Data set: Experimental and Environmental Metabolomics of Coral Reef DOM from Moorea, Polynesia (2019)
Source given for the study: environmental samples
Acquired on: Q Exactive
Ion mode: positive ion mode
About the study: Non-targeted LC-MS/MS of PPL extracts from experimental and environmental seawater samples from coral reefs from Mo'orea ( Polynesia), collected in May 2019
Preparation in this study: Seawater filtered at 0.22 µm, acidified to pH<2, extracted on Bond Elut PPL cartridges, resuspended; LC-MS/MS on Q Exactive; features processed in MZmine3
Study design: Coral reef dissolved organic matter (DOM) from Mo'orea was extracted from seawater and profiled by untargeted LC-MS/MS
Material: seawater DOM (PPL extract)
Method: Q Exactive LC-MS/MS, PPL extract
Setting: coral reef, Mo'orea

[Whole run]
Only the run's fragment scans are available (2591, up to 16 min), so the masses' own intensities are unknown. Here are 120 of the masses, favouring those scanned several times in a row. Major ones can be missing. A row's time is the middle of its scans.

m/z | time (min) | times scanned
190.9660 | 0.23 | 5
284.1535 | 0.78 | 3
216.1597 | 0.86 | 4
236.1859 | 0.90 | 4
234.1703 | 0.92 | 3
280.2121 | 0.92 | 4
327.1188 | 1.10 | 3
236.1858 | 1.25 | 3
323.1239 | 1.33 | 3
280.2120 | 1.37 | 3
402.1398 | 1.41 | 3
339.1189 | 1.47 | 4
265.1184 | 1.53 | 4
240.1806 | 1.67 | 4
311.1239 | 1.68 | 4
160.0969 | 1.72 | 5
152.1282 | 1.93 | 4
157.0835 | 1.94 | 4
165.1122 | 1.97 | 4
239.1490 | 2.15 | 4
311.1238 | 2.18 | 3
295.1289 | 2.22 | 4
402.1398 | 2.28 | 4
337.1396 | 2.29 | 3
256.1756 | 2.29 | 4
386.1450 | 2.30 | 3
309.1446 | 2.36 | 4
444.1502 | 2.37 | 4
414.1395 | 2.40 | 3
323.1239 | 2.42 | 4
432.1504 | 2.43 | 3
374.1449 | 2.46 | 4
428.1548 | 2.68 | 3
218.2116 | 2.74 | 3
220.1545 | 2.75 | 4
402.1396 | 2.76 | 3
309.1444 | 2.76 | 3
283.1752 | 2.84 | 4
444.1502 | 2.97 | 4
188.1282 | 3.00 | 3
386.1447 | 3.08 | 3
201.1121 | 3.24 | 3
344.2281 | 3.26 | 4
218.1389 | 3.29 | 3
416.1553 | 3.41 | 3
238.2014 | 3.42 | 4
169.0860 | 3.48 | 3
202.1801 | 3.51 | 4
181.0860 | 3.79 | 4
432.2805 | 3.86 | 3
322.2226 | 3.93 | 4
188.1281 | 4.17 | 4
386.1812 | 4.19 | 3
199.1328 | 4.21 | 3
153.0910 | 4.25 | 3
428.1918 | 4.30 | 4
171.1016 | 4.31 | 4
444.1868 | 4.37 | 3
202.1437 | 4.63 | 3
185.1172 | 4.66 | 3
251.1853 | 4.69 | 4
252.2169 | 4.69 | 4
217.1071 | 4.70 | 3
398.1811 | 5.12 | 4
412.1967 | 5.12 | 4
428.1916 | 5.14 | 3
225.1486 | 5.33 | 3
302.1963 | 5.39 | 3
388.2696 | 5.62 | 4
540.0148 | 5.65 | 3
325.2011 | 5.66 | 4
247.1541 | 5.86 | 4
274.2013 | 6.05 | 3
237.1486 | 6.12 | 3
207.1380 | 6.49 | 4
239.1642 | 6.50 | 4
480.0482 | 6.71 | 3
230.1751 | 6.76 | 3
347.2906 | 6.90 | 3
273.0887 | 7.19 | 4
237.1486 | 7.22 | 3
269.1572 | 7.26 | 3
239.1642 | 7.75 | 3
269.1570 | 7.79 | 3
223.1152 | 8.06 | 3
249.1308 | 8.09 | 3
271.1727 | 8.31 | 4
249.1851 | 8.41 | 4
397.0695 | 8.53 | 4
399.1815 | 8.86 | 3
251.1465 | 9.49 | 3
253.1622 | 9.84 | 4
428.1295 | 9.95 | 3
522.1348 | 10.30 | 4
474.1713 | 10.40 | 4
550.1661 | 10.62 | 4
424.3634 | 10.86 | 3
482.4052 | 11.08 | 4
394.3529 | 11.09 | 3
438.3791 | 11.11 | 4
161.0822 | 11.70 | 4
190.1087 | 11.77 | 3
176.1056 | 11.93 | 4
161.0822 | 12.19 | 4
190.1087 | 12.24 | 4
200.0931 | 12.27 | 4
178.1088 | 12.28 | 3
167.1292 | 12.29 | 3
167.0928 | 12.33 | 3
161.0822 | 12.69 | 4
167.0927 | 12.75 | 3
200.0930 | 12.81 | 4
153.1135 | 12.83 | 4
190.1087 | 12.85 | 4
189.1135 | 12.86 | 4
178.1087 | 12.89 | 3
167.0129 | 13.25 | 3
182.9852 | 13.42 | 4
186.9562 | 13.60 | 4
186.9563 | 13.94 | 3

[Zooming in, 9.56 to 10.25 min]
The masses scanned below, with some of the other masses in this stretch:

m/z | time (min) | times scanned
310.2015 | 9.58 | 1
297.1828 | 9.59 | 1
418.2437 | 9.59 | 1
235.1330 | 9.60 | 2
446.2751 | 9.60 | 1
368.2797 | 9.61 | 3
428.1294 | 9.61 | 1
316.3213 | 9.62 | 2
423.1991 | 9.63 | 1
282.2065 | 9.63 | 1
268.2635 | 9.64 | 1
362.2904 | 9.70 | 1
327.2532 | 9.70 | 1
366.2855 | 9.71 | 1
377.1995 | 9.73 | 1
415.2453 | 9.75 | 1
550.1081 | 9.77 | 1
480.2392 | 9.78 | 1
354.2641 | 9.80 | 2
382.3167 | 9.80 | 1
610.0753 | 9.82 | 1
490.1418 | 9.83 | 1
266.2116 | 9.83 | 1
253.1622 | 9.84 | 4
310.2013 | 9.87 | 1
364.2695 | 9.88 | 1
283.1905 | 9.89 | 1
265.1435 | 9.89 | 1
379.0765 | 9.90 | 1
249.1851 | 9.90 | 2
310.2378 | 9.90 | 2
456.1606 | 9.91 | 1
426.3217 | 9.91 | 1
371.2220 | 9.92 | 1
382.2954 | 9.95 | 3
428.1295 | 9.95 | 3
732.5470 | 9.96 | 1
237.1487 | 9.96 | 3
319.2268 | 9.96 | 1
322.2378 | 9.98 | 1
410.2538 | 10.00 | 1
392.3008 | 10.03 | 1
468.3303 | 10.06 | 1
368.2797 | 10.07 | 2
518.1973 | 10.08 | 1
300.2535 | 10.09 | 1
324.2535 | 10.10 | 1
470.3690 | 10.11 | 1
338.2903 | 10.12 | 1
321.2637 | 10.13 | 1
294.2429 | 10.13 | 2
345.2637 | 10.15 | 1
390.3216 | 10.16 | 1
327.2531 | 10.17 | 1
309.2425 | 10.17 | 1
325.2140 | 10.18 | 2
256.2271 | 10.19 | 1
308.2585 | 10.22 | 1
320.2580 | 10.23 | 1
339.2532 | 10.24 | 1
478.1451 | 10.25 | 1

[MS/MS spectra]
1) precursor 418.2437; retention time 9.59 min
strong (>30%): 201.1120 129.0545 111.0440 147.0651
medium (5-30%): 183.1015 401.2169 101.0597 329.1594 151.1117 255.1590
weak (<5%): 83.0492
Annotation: C20H32O8, [M+NH4]+: (AA-BD)2 cylic or an isomer (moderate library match). O=C1CCCCC(=O)OCCCCOC(=O)CCCCC(=O)OCCCCO1.
Assigned peaks: m/z 83.0492 C5H7O+; m/z 101.0597 C5H9O2+; m/z 111.0440 C6H7O2+; m/z 129.0545 C6H9O3+; m/z 147.0651 C6H11O4+; m/z 183.1015 C10H15O3+; m/z 201.1120 C10H17O4+; m/z 255.1590 C14H23O4+ (C6H13NO4 lost); m/z 401.2169 C20H33O8+ (NH3 lost)

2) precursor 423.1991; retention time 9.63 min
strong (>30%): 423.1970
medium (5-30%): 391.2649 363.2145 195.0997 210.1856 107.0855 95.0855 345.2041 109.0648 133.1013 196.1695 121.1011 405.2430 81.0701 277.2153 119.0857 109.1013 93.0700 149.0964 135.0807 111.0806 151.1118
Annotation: Elutes with scan 1, and the two masses fit one molecule, C20H32O8, as [M+NH4]+ there and [M+Na]+ here. The ion is then C20H32NaO8+.
Assigned peaks: m/z 81.0701 C6H9+; m/z 93.0700 C7H9+; m/z 95.0855 C7H11+; m/z 107.0855 C8H11+; m/z 109.0648 C7H9O+; m/z 109.1013 C8H13+; m/z 111.0806 C7H11O+; m/z 119.0857 C9H11+; m/z 133.1013 C10H13+; m/z 135.0807 C9H11O+; m/z 149.0964 C10H13O+; m/z 151.1118 C10H15O+; m/z 195.0997 C9H16NaO3+; m/z 345.2041 C19H30NaO4+ (CH2O4 lost); m/z 423.1970 C20H32NaO8+ precursor

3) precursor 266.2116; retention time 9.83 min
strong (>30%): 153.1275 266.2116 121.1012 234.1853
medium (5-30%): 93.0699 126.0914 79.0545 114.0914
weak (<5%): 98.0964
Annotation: Ion formula C16H28NO2+; adduct and structure open. (p = 0.97).
Assigned peaks: m/z 79.0545 C6H7+ (C10H21NO2 lost); m/z 93.0699 C7H9+ (C9H19NO2 lost); m/z 98.0964 C6H12N+ (C10H16O2 lost); m/z 114.0914 C6H12NO+ (C10H16O lost); m/z 126.0914 C7H12NO+ (C9H16O lost); m/z 153.1275 C10H17O+ (C6H11NO lost); m/z 234.1853 C15H24NO+ (CH4O lost); m/z 266.2116 C16H28NO2+ precursor

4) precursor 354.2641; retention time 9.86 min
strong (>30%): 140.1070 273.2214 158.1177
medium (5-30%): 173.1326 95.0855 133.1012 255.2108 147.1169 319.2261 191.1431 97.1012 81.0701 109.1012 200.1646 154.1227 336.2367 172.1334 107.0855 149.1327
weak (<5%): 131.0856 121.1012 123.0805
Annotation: Ion formula C20H36NO4+; adduct and structure open. (p = 0.99).
Assigned peaks: m/z 81.0701 C6H9+; m/z 95.0855 C7H11+; m/z 97.1012 C7H13+; m/z 107.0855 C8H11+; m/z 109.1012 C8H13+; m/z 123.0805 C8H11O+; m/z 131.0856 C10H11+; m/z 133.1012 C10H13+; m/z 147.1169 C11H15+; m/z 149.1327 C11H17+; m/z 154.1227 C9H16NO+; m/z 158.1177 C8H16NO2+ (C12H20O2 lost); m/z 172.1334 C9H18NO2+ (C11H18O2 lost); m/z 173.1326 C13H17+; m/z 191.1431 C13H19O+ (C7H17NO3 lost); m/z 200.1646 C11H22NO2+ (C9H14O2 lost); m/z 255.2108 C19H27+; m/z 273.2214 C19H29O+; m/z 319.2261 C20H31O3+ (H2O + NH3 lost)

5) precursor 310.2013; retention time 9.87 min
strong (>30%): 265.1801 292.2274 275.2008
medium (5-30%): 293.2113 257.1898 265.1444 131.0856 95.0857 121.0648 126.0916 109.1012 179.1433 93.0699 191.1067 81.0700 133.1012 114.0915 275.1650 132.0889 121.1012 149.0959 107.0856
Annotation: Ion formula C17H28NO4+; adduct and structure open. (p = 0.91).
Assigned peaks: m/z 81.0700 C6H9+; m/z 93.0699 C7H9+; m/z 95.0857 C7H11+; m/z 107.0856 C8H11+; m/z 109.1012 C8H13+; m/z 121.0648 C8H9O+ (C9H19NO3 lost); m/z 131.0856 C10H11+ (C7H17NO4 lost); m/z 133.1012 C10H13+ (C7H15NO4 lost); m/z 149.0959 C10H13O+ (C7H15NO3 lost); m/z 179.1433 C12H19O+ (C5H9NO3 lost); m/z 191.1067 C12H15O2+ (C5H13NO2 lost); m/z 265.1444 C15H21O4+ (C2H7N lost); m/z 265.1801 C16H25O3+ (CH3NO lost); m/z 275.1650 C17H23O3+ (H2O + NH3 lost)

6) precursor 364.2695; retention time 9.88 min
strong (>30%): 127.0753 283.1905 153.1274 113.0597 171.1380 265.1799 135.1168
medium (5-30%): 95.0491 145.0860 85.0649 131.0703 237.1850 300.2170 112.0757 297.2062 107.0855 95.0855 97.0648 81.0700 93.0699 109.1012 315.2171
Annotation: Likely formula C18H34O6 ([M+NH4]+, ion C18H38NO6+). (p = 0.98).
Assigned peaks: m/z 81.0700 C6H9+; m/z 85.0649 C5H9O+; m/z 93.0699 C7H9+; m/z 95.0491 C6H7O+; m/z 95.0855 C7H11+; m/z 97.0648 C6H9O+; m/z 107.0855 C8H11+; m/z 109.1012 C8H13+; m/z 113.0597 C6H9O2+; m/z 127.0753 C7H11O2+; m/z 131.0703 C6H11O3+; m/z 135.1168 C10H15+; m/z 145.0860 C7H13O3+; m/z 153.1274 C10H17O+; m/z 171.1380 C10H19O2+ (C8H19NO4 lost); m/z 237.1850 C15H25O2+; m/z 265.1799 C16H25O3+; m/z 283.1905 C16H27O4+; m/z 297.2062 C17H29O4+; m/z 300.2170 C16H30NO4+; m/z 315.2171 C17H31O5+

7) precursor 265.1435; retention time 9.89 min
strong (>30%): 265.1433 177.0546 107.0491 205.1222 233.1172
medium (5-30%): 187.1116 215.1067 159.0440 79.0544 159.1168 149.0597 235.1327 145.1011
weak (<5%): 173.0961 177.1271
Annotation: Ion formula C15H21O4+; adduct and structure open. (p = 1.00).
Assigned peaks: m/z 79.0544 C6H7+ (C9H14O4 lost); m/z 107.0491 C7H7O+ (C8H14O3 lost); m/z 145.1011 C11H13+ (C4H8O4 lost); m/z 149.0597 C9H9O2+ (C6H12O2 lost); m/z 159.1168 C12H15+ (C3H6O4 lost); m/z 173.0961 C12H13O+ (C3H8O3 lost); m/z 177.0546 C10H9O3+ (C5H12O lost); m/z 177.1271 C12H17O+ (C3H4O3 lost); m/z 187.1116 C13H15O+ (C2H6O3 lost); m/z 205.1222 C13H17O2+ (C2H4O2 lost); m/z 215.1067 C14H15O2+; m/z 233.1172 C14H17O3+ (CH4O lost); m/z 235.1327 C14H19O3+ (CH2O lost); m/z 265.1433 C15H21O4+ precursor

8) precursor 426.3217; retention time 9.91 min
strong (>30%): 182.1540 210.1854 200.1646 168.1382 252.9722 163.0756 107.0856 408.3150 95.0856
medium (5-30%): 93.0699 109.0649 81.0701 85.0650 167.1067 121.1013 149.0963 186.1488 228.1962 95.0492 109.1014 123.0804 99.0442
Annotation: Ion formula C24H44NO5+; adduct and structure open. (p = 0.91).
Assigned peaks: m/z 81.0701 C6H9+; m/z 85.0650 C5H9O+; m/z 93.0699 C7H9+; m/z 95.0492 C6H7O+; m/z 95.0856 C7H11+; m/z 99.0442 C5H7O2+; m/z 107.0856 C8H11+; m/z 109.0649 C7H9O+; m/z 109.1014 C8H13+; m/z 123.0804 C8H11O+; m/z 149.0963 C10H13O+; m/z 163.0756 C10H11O2+; m/z 167.1067 C10H15O2+; m/z 168.1382 C10H18NO+; m/z 182.1540 C11H20NO+; m/z 186.1488 C10H20NO2+; m/z 200.1646 C11H22NO2+; m/z 210.1854 C13H24NO+; m/z 228.1962 C13H26NO2+ (C11H18O3 lost)

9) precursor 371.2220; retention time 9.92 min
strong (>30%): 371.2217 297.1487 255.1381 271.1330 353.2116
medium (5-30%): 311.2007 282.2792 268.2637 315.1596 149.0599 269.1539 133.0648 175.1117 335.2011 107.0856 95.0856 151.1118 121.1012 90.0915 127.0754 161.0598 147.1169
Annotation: Ion formula C23H31O4+; adduct and structure open. (p = 1.00).
Assigned peaks: m/z 95.0856 C7H11+; m/z 107.0856 C8H11+; m/z 127.0754 C7H11O2+; m/z 133.0648 C9H9O+; m/z 147.1169 C11H15+; m/z 149.0599 C9H9O2+; m/z 151.1118 C10H15O+; m/z 161.0598 C10H9O2+; m/z 175.1117 C12H15O+ (C11H16O3 lost); m/z 255.1381 C17H19O2+ (C6H12O2 lost); m/z 269.1539 C18H21O2+ (C5H10O2 lost); m/z 271.1330 C17H19O3+ (C6H12O lost); m/z 297.1487 C19H21O3+ (C4H10O lost); m/z 311.2007 C21H27O2+ (C2H4O2 lost); m/z 315.1596 C19H23O4+ (C4H8 lost); m/z 335.2011 C23H27O2+ (2 H2O lost); m/z 353.2116 C23H29O3+ (H2O lost); m/z 371.2217 C23H31O4+ precursor

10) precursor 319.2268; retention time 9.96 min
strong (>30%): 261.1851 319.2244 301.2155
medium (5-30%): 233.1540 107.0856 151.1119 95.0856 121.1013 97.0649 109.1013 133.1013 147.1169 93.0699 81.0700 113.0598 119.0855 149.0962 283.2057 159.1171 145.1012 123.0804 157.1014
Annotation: Ion formula C20H31O3+; adduct and structure open. (p = 1.00).
Assigned peaks: m/z 81.0700 C6H9+; m/z 93.0699 C7H9+; m/z 95.0856 C7H11+; m/z 97.0649 C6H9O+; m/z 107.0856 C8H11+; m/z 109.1013 C8H13+; m/z 113.0598 C6H9O2+; m/z 119.0855 C9H11+; m/z 123.0804 C8H11O+ (C12H20O2 lost); m/z 133.1013 C10H13+ (C10H18O3 lost); m/z 145.1012 C11H13+ (C9H18O3 lost); m/z 147.1169 C11H15+ (C9H16O3 lost); m/z 149.0962 C10H13O+ (C10H18O2 lost); m/z 151.1119 C10H15O+ (C10H16O2 lost); m/z 157.1014 C12H13+ (C8H18O3 lost); m/z 159.1171 C12H15+ (C8H16O3 lost); m/z 233.1540 C15H21O2+ (C5H10O lost); m/z 261.1851 C17H25O2+ (C3H6O lost); m/z 283.2057 C20H27O+ (2 H2O lost); m/z 301.2155 C20H29O2+ (H2O lost); m/z 319.2244 C20H31O3+ precursor

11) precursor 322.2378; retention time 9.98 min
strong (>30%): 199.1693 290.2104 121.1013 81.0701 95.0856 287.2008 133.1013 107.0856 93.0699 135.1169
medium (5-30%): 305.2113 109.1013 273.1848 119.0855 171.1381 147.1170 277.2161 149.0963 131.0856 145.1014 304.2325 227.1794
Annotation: Ion formula C19H32NO3+; adduct and structure open. (p = 1.00).
Assigned peaks: m/z 81.0701 C6H9+; m/z 93.0699 C7H9+; m/z 95.0856 C7H11+; m/z 107.0856 C8H11+; m/z 109.1013 C8H13+; m/z 119.0855 C9H11+; m/z 131.0856 C10H11+ (C9H21NO3 lost); m/z 133.1013 C10H13+ (C9H19NO3 lost); m/z 135.1169 C10H15+ (C9H17NO3 lost); m/z 145.1014 C11H13+ (C8H19NO3 lost); m/z 147.1170 C11H15+ (C8H17NO3 lost); m/z 149.0963 C10H13O+ (C9H19NO2 lost); m/z 171.1381 C10H19O2+ (C9H13NO lost); m/z 199.1693 C12H23O2+ (C7H9NO lost); m/z 227.1794 C17H23+; m/z 273.1848 C18H25O2+; m/z 277.2161 C18H29O2+ (CH3NO lost); m/z 287.2008 C19H27O2+ (H2O + NH3 lost); m/z 305.2113 C19H29O3+ (NH3 lost)

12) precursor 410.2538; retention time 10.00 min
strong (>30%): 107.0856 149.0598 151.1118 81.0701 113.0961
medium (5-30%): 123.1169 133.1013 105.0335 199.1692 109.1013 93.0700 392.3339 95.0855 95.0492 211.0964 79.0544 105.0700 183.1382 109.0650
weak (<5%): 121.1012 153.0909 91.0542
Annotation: Likely formula C22H32O6 ([M+NH4]+, ion C22H36NO6+). (p = 0.95).
Assigned peaks: m/z 79.0544 C6H7+; m/z 81.0701 C6H9+; m/z 91.0542 C7H7+; m/z 93.0700 C7H9+; m/z 95.0492 C6H7O+; m/z 95.0855 C7H11+; m/z 105.0335 C7H5O+; m/z 105.0700 C8H9+; m/z 107.0856 C8H11+; m/z 109.0650 C7H9O+; m/z 109.1013 C8H13+; m/z 113.0961 C7H13O+; m/z 123.1169 C9H15+; m/z 133.1013 C10H13+; m/z 149.0598 C9H9O2+; m/z 151.1118 C10H15O+; m/z 153.0909 C9H13O2+; m/z 183.1382 C11H19O2+; m/z 199.1692 C12H23O2+; m/z 211.0964 C11H15O4+ (C11H21NO2 lost)

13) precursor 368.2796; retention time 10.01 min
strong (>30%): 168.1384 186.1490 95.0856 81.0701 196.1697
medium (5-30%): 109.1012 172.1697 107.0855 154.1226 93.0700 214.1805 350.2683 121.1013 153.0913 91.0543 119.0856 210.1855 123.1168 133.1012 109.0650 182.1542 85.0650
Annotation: Ion formula C21H38NO4+; adduct and structure open. (p = 0.99).
Assigned peaks: m/z 81.0701 C6H9+; m/z 85.0650 C5H9O+; m/z 91.0543 C7H7+; m/z 93.0700 C7H9+; m/z 95.0856 C7H11+; m/z 107.0855 C8H11+; m/z 109.0650 C7H9O+; m/z 109.1012 C8H13+; m/z 119.0856 C9H11+; m/z 123.1168 C9H15+; m/z 133.1012 C10H13+; m/z 153.0913 C9H13O2+; m/z 154.1226 C9H16NO+; m/z 168.1384 C10H18NO+; m/z 172.1697 C10H22NO+ (C11H16O3 lost); m/z 182.1542 C11H20NO+ (C10H18O3 lost); m/z 186.1490 C10H20NO2+ (C11H18O2 lost); m/z 196.1697 C12H22NO+ (C9H16O3 lost); m/z 210.1855 C13H24NO+ (C8H14O3 lost); m/z 214.1805 C12H24NO2+ (C9H14O2 lost); m/z 350.2683 C21H36NO3+ (H2O lost)

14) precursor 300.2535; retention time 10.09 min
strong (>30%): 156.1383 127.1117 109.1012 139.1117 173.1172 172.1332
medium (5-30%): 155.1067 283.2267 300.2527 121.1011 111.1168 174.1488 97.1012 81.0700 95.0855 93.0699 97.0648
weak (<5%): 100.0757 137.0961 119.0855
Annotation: Ion formula C17H34NO3+; adduct and structure open. (p = 0.99).
Assigned peaks: m/z 81.0700 C6H9+; m/z 93.0699 C7H9+; m/z 95.0855 C7H11+; m/z 97.0648 C6H9O+; m/z 97.1012 C7H13+; m/z 100.0757 C5H10NO+; m/z 109.1012 C8H13+ (C9H21NO3 lost); m/z 111.1168 C8H15+ (C9H19NO3 lost); m/z 119.0855 C9H11+; m/z 127.1117 C8H15O+ (C9H19NO2 lost); m/z 137.0961 C9H13O+; m/z 139.1117 C9H15O+ (C8H19NO2 lost); m/z 155.1067 C9H15O2+ (C8H19NO lost); m/z 156.1383 C9H18NO+ (C8H16O2 lost); m/z 172.1332 C9H18NO2+ (C8H16O lost); m/z 173.1172 C9H17O3+ (C8H17N lost); m/z 174.1488 C9H20NO2+ (C8H14O lost); m/z 283.2267 C17H31O3+ (NH3 lost); m/z 300.2527 C17H34NO3+ precursor

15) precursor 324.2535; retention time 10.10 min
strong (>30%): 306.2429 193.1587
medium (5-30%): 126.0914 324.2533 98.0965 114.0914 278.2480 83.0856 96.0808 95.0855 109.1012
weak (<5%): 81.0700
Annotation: Ion formula C19H34NO3+; adduct and structure open. (p = 0.99).
Assigned peaks: m/z 81.0700 C6H9+; m/z 83.0856 C6H11+; m/z 95.0855 C7H11+; m/z 96.0808 C6H10N+; m/z 98.0965 C6H12N+; m/z 109.1012 C8H13+; m/z 114.0914 C6H12NO+; m/z 126.0914 C7H12NO+ (C12H22O2 lost); m/z 193.1587 C13H21O+ (C6H13NO2 lost); m/z 278.2480 C18H32NO+ (CH2O2 lost); m/z 306.2429 C19H32NO2+ (H2O lost); m/z 324.2533 C19H34NO3+ precursor

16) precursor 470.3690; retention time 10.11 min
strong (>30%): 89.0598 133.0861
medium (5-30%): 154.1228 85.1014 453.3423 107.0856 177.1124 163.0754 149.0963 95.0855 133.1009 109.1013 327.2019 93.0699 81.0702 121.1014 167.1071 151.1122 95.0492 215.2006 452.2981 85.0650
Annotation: Ion formula C23H52NO8+; adduct and structure open. (p = 1.00).
Assigned peaks: m/z 81.0702 C6H9+; m/z 85.0650 C5H9O+; m/z 85.1014 C6H13+; m/z 89.0598 C4H9O2+; m/z 93.0699 C7H9+; m/z 95.0492 C6H7O+; m/z 95.0855 C7H11+; m/z 107.0856 C8H11+; m/z 109.1013 C8H13+; m/z 133.0861 C6H13O3+; m/z 133.1009 C10H13+; m/z 149.0963 C10H13O+; m/z 151.1122 C10H15O+; m/z 154.1228 C9H16NO+; m/z 163.0754 C10H11O2+; m/z 167.1071 C10H15O2+; m/z 177.1124 C8H17O4+; m/z 215.2006 C13H27O2+; m/z 327.2019 C14H31O8+ (C9H21N lost); m/z 453.3423 C23H49O8+ (NH3 lost)

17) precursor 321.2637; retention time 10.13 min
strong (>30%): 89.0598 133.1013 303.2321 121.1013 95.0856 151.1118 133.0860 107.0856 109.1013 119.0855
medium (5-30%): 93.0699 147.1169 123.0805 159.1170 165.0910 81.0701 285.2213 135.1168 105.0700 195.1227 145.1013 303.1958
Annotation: Likely formula C17H36O5 ([M+H]+, ion C17H37O5+). (p = 0.98).
Assigned peaks: m/z 81.0701 C6H9+; m/z 93.0699 C7H9+; m/z 95.0856 C7H11+; m/z 105.0700 C8H9+; m/z 107.0856 C8H11+; m/z 109.1013 C8H13+; m/z 119.0855 C9H11+; m/z 123.0805 C8H11O+; m/z 133.1013 C10H13+; m/z 135.1168 C10H15+; m/z 145.1013 C11H13+; m/z 147.1169 C11H15+; m/z 151.1118 C10H15O+; m/z 159.1170 C12H15+; m/z 195.1227 C8H19O5+ (C9H18 lost)
Chance of each structure for C17H36O5 [M+H]+: 2-[2-[2-(2-nonoxyethoxy)ethoxy]ethoxy]ethanol, CCCCCCCCCOCCOCCOCCOCCO: 0.18; none of these: 0.82

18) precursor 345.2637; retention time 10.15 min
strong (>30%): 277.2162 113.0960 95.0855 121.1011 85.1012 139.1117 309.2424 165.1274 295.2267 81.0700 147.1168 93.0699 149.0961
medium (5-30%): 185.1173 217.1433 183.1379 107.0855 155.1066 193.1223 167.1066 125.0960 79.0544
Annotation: A weak lead: FA 18:1;O3 methyl ester, C19H36O5, [M+H]+. (p = 0.54).
Assigned peaks: m/z 79.0544 C6H7+; m/z 81.0700 C6H9+; m/z 85.1012 C6H13+; m/z 93.0699 C7H9+; m/z 95.0855 C7H11+; m/z 107.0855 C8H11+; m/z 113.0960 C7H13O+; m/z 125.0960 C8H13O+; m/z 139.1117 C9H15O+; m/z 147.1168 C11H15+; m/z 149.0961 C10H13O+; m/z 155.1066 C9H15O2+ (C10H22O3 lost); m/z 165.1274 C11H17O+; m/z 167.1066 C10H15O2+; m/z 183.1379 C11H19O2+ (C8H18O3 lost); m/z 185.1173 C10H17O3+ (C9H20O2 lost); m/z 217.1433 C11H21O4+ (C8H16O lost); m/z 277.2162 C18H29O2+; m/z 295.2267 C18H31O3+; m/z 309.2424 C19H33O3+ (2 H2O lost)

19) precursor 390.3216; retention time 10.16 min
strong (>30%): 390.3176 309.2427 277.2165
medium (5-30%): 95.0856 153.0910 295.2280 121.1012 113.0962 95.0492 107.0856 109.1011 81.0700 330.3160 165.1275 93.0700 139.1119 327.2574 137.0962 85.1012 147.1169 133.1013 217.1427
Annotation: Formula candidates: C21H44NO5+, score 0.61. Assuming C21H44NO5+: assigned ions: 309.2427 C19H33O3+, 277.2165 C18H29O2+, 217.1427 C11H21O4+, 165.1275 C11H17O+, 153.0910 C9H13O2+, 147.1169 C11H15+, 139.1119 C9H15O+, 137.0962 C9H13O+, 133.1013 C10H13+, 113.0962 C7H13O+, 109.1011 C8H13+, 107.0856 C8H11+, 95.0856 C7H11+, 95.0492 C6H7O+, 93.0700 C7H9+, 85.1012 C6H13+, 81.0700 C6H9+. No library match.

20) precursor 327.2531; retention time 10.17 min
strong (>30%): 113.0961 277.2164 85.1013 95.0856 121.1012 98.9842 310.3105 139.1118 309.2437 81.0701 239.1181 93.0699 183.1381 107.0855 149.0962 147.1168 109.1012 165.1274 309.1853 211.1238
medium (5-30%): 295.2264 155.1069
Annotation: Elutes with scan 18, and the two masses fit one molecule, C19H36O5, as [M+H]+ there and [M+H-H2O]+ here. So this ion is probably C19H35O4+.
Assigned peaks: m/z 81.0701 C6H9+; m/z 85.1013 C6H13+; m/z 93.0699 C7H9+; m/z 95.0856 C7H11+; m/z 107.0855 C8H11+; m/z 109.1012 C8H13+; m/z 113.0961 C7H13O+; m/z 139.1118 C9H15O+ (C10H20O3 lost); m/z 147.1168 C11H15+; m/z 149.0962 C10H13O+; m/z 155.1069 C9H15O2+ (C10H20O2 lost); m/z 165.1274 C11H17O+ (C8H18O3 lost); m/z 183.1381 C11H19O2+ (C8H16O2 lost); m/z 277.2164 C18H29O2+; m/z 295.2264 C18H31O3+ (CH4O lost)

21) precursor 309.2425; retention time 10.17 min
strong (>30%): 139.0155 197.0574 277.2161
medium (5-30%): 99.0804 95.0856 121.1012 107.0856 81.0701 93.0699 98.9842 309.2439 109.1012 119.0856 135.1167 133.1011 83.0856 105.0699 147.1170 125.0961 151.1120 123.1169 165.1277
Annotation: Comes out with scan 18, and the two masses fit one molecule, C19H36O5, as [M+H]+ there and [M+H-2H2O]+ here. That would make the ion C19H33O3+.
Assigned peaks: m/z 81.0701 C6H9+; m/z 83.0856 C6H11+; m/z 93.0699 C7H9+; m/z 95.0856 C7H11+; m/z 99.0804 C6H11O+; m/z 105.0699 C8H9+; m/z 107.0856 C8H11+; m/z 109.1012 C8H13+; m/z 119.0856 C9H11+ (C10H22O3 lost); m/z 123.1169 C9H15+ (C10H18O3 lost); m/z 125.0961 C8H13O+ (C11H20O2 lost); m/z 133.1011 C10H13+ (C9H20O3 lost); m/z 135.1167 C10H15+ (C9H18O3 lost); m/z 147.1170 C11H15+ (C8H18O3 lost); m/z 151.1120 C10H15O+ (C9H18O2 lost); m/z 165.1277 C11H17O+ (C8H16O2 lost); m/z 277.2161 C18H29O2+ (CH4O lost); m/z 309.2439 C19H33O3+ precursor

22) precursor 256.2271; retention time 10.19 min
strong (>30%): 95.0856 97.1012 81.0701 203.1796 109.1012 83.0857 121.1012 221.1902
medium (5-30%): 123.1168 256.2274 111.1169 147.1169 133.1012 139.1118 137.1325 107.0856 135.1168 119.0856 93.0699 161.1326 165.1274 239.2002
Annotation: Ion formula C15H30NO2+; adduct and structure open. (p = 0.99).
Assigned peaks: m/z 81.0701 C6H9+ (C9H21NO2 lost); m/z 83.0857 C6H11+ (C9H19NO2 lost); m/z 93.0699 C7H9+; m/z 95.0856 C7H11+ (C8H19NO2 lost); m/z 97.1012 C7H13+ (C8H17NO2 lost); m/z 107.0856 C8H11+; m/z 109.1012 C8H13+ (C7H17NO2 lost); m/z 111.1169 C8H15+ (C7H15NO2 lost); m/z 119.0856 C9H11+; m/z 123.1168 C9H15+ (C6H15NO2 lost); m/z 133.1012 C10H13+; m/z 135.1168 C10H15+; m/z 137.1325 C10H17+ (C5H13NO2 lost); m/z 139.1118 C9H15O+ (C6H15NO lost); m/z 161.1326 C12H17+; m/z 203.1796 C15H23+ (2 H2O + NH3 lost); m/z 221.1902 C15H25O+ (H2O + NH3 lost); m/z 239.2002 C15H27O2+ (NH3 lost); m/z 256.2274 C15H30NO2+ precursor

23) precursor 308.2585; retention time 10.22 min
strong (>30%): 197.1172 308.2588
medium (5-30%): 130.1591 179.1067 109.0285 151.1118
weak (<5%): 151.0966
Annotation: Best ion formula, uncertain: C19H34NO2+. A better scan would help confirm this. Much of the strong signal is not assigned to this ion.

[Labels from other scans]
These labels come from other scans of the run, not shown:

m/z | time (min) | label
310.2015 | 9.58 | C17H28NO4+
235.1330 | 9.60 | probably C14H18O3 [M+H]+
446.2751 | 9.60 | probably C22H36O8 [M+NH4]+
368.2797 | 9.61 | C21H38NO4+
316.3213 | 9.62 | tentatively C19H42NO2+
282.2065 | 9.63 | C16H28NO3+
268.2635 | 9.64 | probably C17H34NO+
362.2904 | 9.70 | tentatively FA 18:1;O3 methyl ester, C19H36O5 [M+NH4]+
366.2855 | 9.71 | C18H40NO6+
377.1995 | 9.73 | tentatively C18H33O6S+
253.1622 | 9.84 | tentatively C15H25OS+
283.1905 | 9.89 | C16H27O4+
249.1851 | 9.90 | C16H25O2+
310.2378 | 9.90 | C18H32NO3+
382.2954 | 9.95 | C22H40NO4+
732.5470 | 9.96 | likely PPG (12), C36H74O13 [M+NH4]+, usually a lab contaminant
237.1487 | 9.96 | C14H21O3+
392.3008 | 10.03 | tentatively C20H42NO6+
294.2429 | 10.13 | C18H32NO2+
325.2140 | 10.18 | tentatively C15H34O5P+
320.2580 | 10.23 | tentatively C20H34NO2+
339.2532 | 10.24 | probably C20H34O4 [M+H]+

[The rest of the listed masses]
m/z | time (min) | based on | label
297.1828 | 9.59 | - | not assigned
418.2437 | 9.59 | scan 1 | tentatively (AA-BD)2 cylic or an isomer, C20H32O8 [M+NH4]+, usually a lab contaminant
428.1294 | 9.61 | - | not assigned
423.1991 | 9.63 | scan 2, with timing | probably [M+Na]+ of the molecule that gives 418.2437 (tentatively (AA-BD)2 cylic or an isomer), usually a lab contaminant
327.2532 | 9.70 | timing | probably [M+H-H2O]+ of the molecule that gives 362.2904 (tentatively FA 18:1;O3 methyl ester)
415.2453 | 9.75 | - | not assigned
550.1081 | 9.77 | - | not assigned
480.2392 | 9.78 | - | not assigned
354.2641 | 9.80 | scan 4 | C20H36NO4+
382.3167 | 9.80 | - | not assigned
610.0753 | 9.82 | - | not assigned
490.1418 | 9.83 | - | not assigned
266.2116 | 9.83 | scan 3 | C16H28NO2+
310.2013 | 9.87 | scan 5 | C17H28NO4+
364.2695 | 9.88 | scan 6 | probably C18H34O6 [M+NH4]+
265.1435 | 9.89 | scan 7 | C15H21O4+
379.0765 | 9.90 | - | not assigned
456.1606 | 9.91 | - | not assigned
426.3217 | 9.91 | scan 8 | C24H44NO5+
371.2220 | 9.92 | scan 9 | C23H31O4+
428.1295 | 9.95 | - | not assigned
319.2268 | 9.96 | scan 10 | C20H31O3+
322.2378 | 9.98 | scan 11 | C19H32NO3+
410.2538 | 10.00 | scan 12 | probably C22H32O6 [M+NH4]+
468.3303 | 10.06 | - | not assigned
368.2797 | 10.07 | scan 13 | C21H38NO4+
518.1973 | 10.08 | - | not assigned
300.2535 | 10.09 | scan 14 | C17H34NO3+
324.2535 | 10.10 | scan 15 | C19H34NO3+
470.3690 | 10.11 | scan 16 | C23H52NO8+
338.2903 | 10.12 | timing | probably [M+NH4]+ of the molecule that gives 321.2637 (C17H36O5)
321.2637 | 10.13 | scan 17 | probably C17H36O5 [M+H]+
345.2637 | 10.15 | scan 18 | tentatively FA 18:1;O3 methyl ester, C19H36O5 [M+H]+
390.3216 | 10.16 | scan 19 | not assigned
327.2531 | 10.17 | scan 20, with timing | probably [M+H-H2O]+ of the molecule that gives 345.2637 (tentatively FA 18:1;O3 methyl ester)
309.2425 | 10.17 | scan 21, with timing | probably [M+H-2H2O]+ of the molecule that gives 345.2637 (tentatively FA 18:1;O3 methyl ester)
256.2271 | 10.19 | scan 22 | C15H30NO2+
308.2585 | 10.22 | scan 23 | tentatively C19H34NO2+ (the spectrum may be mixed)
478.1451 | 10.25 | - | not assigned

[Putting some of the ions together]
- At 9.59 min, 2 masses probably come from one molecule, tentatively (AA-BD)2 cylic or an isomer (C20H32O8), usually a lab contaminant: 418.2437 [M+NH4]+ and 423.1991 [M+Na]+.
- At 9.70 min, 2 masses probably come from one molecule, tentatively FA 18:1;O3 methyl ester (C19H36O5): 362.2904 [M+NH4]+ and 327.2532 [M+H-H2O]+.
- At 10.13 min, 2 masses probably come from one molecule, C17H36O5: 321.2637 [M+H]+ and 338.2903 [M+NH4]+.
- At 10.15 min, 3 masses probably come from one molecule, tentatively FA 18:1;O3 methyl ester (C19H36O5): 345.2637 [M+H]+, 327.2531 [M+H-H2O]+ and 309.2425 [M+H-2H2O]+.